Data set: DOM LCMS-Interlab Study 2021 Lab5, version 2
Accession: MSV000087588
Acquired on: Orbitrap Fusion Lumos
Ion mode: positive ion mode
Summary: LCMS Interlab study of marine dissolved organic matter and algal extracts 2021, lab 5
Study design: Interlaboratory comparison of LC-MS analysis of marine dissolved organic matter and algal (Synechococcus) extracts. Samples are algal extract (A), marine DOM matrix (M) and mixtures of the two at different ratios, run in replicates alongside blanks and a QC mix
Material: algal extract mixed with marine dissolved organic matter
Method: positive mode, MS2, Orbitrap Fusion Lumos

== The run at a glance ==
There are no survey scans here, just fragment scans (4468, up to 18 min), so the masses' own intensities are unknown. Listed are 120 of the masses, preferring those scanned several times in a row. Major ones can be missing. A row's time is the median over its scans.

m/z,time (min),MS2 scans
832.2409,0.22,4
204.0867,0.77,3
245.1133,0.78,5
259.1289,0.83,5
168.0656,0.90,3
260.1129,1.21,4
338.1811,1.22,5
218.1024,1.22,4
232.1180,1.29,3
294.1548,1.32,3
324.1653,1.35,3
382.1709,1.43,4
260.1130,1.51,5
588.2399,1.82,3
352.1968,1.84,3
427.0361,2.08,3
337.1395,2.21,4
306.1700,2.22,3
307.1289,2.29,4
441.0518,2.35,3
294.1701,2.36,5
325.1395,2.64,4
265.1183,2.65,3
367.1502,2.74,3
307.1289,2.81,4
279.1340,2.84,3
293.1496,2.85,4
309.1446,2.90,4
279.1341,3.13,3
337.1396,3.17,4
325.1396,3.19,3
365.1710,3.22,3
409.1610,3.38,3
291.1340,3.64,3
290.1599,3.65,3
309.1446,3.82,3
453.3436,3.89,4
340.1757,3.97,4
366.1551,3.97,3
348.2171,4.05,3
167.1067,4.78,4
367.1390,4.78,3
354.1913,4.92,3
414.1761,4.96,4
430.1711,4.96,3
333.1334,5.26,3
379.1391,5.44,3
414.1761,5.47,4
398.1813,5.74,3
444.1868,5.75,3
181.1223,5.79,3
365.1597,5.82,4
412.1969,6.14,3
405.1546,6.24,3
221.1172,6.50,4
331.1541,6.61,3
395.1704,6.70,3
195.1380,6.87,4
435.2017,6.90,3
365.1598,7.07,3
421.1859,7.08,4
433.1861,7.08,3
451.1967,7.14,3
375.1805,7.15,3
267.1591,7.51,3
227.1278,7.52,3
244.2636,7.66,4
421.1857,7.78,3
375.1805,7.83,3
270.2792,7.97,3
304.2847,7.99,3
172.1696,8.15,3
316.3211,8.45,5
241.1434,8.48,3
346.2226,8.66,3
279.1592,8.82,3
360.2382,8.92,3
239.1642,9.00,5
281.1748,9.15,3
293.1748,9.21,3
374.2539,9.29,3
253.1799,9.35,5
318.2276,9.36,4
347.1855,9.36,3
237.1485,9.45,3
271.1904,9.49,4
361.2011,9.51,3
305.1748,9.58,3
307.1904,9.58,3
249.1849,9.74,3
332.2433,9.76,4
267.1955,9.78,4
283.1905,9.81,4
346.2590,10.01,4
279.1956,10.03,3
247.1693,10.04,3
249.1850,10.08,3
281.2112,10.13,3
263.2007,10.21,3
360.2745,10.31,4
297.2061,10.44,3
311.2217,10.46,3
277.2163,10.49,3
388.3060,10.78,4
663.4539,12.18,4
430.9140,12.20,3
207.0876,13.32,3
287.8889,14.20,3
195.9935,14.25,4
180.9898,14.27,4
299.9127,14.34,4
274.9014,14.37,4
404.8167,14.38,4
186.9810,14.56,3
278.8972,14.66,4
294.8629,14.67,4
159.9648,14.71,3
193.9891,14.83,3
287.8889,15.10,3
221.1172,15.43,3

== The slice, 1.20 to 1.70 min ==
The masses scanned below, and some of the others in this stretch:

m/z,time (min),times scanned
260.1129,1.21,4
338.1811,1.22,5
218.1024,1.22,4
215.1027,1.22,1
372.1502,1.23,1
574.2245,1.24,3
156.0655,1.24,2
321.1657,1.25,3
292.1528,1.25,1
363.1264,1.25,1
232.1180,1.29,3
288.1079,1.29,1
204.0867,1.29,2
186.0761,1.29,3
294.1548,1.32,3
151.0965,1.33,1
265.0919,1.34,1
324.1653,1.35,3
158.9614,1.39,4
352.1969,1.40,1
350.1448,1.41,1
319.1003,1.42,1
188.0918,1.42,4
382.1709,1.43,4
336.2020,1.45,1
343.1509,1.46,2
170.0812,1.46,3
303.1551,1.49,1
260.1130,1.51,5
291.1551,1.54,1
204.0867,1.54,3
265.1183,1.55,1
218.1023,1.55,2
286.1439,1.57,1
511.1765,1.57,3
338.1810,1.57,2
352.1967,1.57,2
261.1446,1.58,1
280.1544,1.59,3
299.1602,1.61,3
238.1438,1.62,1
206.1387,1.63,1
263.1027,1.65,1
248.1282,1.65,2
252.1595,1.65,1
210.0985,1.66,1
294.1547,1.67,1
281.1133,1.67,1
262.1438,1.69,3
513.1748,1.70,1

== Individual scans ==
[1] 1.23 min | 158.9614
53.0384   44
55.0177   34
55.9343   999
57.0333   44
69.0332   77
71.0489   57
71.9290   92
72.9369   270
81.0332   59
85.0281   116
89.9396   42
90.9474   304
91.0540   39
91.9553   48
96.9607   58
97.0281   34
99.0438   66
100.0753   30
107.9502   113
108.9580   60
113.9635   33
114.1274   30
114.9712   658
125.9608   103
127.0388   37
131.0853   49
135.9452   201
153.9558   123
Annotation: Reads as salt cluster ion.

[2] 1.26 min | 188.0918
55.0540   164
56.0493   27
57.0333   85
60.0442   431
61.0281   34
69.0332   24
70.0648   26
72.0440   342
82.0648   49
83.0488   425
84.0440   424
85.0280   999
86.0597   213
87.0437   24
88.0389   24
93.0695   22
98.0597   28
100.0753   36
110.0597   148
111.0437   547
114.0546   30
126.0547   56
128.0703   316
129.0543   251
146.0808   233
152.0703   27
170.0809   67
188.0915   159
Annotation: The ion is C8H14NO4+.

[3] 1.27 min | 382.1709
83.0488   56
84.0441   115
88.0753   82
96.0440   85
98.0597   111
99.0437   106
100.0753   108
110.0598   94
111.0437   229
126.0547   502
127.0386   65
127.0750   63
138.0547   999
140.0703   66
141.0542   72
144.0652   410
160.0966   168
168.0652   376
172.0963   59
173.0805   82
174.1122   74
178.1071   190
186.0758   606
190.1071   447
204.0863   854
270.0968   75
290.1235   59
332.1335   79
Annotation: Likely formula C15H27NO10 ([M+H]+, ion C15H28NO10+).

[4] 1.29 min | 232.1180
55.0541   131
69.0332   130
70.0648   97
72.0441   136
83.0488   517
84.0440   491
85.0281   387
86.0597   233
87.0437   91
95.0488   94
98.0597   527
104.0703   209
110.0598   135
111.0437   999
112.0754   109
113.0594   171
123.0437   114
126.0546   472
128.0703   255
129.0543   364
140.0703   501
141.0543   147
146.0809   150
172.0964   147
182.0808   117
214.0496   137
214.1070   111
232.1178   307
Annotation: The ion is C10H18NO5+.

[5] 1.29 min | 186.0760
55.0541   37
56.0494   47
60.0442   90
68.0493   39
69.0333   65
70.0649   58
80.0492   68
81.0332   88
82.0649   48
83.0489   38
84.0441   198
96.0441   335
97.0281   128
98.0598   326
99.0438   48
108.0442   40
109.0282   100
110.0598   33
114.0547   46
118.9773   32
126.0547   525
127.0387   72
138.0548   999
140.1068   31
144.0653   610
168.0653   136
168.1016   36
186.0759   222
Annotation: The ion is C8H12NO4+.

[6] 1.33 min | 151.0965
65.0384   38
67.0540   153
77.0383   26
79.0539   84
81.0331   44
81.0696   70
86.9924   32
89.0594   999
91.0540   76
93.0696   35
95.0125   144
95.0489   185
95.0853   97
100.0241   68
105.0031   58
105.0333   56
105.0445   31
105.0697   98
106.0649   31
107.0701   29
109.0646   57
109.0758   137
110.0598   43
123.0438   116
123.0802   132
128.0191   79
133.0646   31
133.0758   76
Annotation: Likely formula C6H14O4 ([M+H]+, ion C6H15O4+).
Possible structures for C6H14O4 [M+H]+ (probability): Triethylene glycol, OCCOCCOCCO (31%) | not listed (69%)

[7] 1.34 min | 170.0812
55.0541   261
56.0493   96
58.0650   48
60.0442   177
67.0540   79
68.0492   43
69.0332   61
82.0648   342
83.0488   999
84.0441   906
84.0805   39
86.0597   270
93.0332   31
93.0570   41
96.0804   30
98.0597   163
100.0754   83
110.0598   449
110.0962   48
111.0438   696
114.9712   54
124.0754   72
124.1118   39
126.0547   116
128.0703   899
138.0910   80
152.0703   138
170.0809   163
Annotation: The ion is C8H12NO3+.

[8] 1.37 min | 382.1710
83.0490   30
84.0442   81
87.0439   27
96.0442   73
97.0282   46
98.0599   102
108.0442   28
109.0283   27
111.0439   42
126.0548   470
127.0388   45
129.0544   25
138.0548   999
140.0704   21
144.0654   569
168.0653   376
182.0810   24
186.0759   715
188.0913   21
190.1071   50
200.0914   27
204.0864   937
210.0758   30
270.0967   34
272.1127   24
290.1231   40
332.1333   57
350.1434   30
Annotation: Likely formula C15H27NO10 ([M+H]+, ion C15H28NO10+).

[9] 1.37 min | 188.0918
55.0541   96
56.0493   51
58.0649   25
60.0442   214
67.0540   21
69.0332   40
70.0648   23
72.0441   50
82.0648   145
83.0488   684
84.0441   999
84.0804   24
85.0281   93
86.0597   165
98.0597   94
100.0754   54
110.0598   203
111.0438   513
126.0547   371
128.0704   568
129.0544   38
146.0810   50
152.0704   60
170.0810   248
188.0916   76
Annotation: The ion is C8H14NO4+.

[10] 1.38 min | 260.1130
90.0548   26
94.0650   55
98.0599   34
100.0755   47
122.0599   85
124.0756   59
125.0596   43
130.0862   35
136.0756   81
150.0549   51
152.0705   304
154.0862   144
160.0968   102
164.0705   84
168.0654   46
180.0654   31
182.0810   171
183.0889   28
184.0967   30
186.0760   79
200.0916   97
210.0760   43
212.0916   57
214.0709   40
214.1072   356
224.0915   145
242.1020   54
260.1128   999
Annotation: Likely formula C11H17NO6 ([M+H]+, ion C11H18NO6+).

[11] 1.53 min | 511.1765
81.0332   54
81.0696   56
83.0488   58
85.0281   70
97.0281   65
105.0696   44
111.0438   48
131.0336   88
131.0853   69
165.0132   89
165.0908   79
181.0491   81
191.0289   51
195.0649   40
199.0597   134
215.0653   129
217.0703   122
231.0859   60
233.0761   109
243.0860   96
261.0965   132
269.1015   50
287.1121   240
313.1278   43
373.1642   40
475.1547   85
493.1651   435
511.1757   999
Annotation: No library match. Tentative formulas, best first: C19H31N2O14+, score 0.75; C21H36O10PS+, score 0.09. The first would be C19H30N2O14 as [M+H]+. Mass differences fit H2O to 493.1651, 2 H2O to 475.1547. Small ions: 165.0908 C10H13O2+, 131.0853 C10H11+, 131.0336 C5H7O4+, 97.0281 C5H5O2+, 85.0281 C4H5O2+.

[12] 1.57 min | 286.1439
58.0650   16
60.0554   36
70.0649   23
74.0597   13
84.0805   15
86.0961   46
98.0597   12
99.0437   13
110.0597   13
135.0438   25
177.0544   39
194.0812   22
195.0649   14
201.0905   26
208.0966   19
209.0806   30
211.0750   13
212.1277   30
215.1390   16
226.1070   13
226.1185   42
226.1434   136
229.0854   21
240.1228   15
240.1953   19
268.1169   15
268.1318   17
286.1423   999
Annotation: Likely formula C17H19NO3 ([M+H]+, ion C17H20NO3+).

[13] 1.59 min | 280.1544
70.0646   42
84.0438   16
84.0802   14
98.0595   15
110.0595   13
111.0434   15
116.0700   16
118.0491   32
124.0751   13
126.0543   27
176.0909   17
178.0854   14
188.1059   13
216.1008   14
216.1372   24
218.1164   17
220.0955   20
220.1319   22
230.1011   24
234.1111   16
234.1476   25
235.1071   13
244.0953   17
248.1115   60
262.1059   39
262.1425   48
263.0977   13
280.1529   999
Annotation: The ion is C15H22NO4+.

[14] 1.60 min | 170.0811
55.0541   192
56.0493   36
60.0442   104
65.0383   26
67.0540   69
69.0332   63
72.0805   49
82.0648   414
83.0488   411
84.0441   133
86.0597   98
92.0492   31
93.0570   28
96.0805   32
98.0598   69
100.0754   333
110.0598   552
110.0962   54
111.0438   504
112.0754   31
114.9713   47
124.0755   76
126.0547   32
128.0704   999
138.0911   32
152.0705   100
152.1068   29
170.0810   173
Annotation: The ion is C8H12NO3+.

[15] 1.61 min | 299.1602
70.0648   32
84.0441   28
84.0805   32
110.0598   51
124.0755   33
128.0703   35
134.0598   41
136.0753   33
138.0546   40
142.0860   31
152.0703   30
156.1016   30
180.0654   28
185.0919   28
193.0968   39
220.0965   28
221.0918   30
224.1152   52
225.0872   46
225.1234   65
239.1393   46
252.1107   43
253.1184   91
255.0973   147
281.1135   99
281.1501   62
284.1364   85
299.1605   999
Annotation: Likely formula C14H22N2O5 ([M+H]+, ion C14H23N2O5+).

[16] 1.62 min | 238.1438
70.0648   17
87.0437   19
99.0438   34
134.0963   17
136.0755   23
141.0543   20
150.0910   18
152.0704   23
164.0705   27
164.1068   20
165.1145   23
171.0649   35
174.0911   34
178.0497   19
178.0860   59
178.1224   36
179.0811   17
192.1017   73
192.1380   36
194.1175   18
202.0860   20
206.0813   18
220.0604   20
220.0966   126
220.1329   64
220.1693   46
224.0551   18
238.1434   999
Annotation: Tentative composition C13H20NO3+.

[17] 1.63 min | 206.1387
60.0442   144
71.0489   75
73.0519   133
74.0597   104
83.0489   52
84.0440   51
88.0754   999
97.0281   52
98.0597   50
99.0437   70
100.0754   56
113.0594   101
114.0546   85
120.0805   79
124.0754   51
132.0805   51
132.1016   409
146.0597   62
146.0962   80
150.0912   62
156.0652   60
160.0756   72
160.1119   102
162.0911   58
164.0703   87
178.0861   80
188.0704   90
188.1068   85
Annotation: The ion is C9H20NO4+.

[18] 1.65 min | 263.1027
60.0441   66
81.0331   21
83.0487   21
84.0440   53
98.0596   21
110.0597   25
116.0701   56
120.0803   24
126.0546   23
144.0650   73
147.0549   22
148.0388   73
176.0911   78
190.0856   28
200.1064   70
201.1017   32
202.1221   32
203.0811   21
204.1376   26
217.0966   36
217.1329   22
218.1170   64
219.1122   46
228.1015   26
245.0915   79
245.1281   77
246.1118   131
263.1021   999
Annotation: The ion is C13H15N2O4+. A better scan would help confirm this.

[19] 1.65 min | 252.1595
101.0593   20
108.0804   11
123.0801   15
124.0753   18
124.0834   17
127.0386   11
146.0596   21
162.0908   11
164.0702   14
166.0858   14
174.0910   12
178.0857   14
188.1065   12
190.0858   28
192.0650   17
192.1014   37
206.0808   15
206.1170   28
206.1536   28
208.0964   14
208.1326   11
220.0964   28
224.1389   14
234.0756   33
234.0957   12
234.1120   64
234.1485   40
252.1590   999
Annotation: Tentative composition C14H22NO3+.

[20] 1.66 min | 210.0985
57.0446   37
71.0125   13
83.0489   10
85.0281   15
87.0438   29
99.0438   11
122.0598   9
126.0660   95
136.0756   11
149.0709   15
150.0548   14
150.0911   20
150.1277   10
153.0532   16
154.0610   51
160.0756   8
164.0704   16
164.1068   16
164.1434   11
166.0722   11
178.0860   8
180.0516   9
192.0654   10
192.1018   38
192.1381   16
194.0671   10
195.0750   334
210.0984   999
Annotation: Likely formula C8H11N5O2 ([M+H]+, ion C8H12N5O2+).
Possible structures for C8H11N5O2 [M+H]+ (probability): 8-hydroxy-6-imino-1,3,9-trimethylpurin-2-one, Cn1c(=N)c2nc(O)n(C)c2n(C)c1=O (8%) | 2-amino-6-methoxy-7,9-dimethylpurin-8-one, COc1nc(N)nc2c1n(C)c(=O)n2C (6%) | 8-Aminocaffeine, Cn1c(=O)c2c(nc(N)n2C)n(C)c1=O (4%) | Cn1c(=O)c2c(nc(O)n2C)n(C)c1=N (in silico) (3%) | not listed (79%)

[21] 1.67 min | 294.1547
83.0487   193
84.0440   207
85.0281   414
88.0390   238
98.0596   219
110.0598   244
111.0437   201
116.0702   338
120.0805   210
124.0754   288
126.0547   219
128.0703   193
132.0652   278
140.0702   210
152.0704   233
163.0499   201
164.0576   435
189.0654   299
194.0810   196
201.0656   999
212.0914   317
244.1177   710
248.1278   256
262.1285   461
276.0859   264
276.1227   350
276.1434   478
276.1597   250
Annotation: Likely formula C12H23NO7 ([M+H]+, ion C12H24NO7+). A better scan would help confirm this.

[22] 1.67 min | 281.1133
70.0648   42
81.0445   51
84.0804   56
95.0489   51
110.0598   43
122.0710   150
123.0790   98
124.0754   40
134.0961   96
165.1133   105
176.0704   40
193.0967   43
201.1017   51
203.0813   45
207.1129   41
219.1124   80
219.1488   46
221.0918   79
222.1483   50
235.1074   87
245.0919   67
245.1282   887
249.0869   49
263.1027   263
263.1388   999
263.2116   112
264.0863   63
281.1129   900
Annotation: The ion is C13H17N2O5+. A better scan would help confirm this.

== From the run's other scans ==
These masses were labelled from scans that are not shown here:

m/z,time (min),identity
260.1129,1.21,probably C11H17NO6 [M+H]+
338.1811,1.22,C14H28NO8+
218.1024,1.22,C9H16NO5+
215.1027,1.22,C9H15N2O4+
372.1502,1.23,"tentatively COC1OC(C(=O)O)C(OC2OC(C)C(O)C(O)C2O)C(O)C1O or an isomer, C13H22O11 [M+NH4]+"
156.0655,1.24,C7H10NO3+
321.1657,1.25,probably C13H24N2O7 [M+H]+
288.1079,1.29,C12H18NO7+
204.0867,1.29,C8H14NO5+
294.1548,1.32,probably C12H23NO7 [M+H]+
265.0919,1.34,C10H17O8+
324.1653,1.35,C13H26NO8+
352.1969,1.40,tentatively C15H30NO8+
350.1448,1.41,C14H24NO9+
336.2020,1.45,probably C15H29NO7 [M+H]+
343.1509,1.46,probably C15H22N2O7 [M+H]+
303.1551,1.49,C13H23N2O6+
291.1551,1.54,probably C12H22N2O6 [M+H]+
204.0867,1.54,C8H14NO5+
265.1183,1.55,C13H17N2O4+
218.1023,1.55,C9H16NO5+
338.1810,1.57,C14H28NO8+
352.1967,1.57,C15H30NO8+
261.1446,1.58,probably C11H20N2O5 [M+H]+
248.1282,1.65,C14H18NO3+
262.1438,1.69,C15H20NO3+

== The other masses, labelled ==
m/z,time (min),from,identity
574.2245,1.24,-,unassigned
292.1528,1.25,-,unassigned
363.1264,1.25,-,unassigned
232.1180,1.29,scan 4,C10H18NO5+
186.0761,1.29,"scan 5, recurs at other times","C8H12NO4+ (perhaps background, or a peak's tail)"
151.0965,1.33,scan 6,probably C6H14O4 [M+H]+
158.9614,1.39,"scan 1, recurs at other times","probably a salt cluster ion (perhaps background, or a peak's tail)"
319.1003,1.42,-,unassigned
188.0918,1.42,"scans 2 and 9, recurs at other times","C8H14NO4+ (perhaps background, or a peak's tail)"
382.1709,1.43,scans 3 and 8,probably C15H27NO10 [M+H]+
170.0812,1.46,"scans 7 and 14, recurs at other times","C8H12NO3+ (perhaps background, or a peak's tail)"
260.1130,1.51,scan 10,probably C11H17NO6 [M+H]+
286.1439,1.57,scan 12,probably C17H19NO3 [M+H]+
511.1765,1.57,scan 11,unassigned
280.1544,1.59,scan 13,C15H22NO4+
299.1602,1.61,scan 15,probably C14H22N2O5 [M+H]+
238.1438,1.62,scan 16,tentatively C13H20NO3+
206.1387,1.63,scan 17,C9H20NO4+
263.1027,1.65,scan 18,probably C13H15N2O4+
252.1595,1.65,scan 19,tentatively C14H22NO3+
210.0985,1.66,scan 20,probably C8H11N5O2 [M+H]+
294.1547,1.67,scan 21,probably C12H23NO7 [M+H]+
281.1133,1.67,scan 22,probably C13H17N2O5+
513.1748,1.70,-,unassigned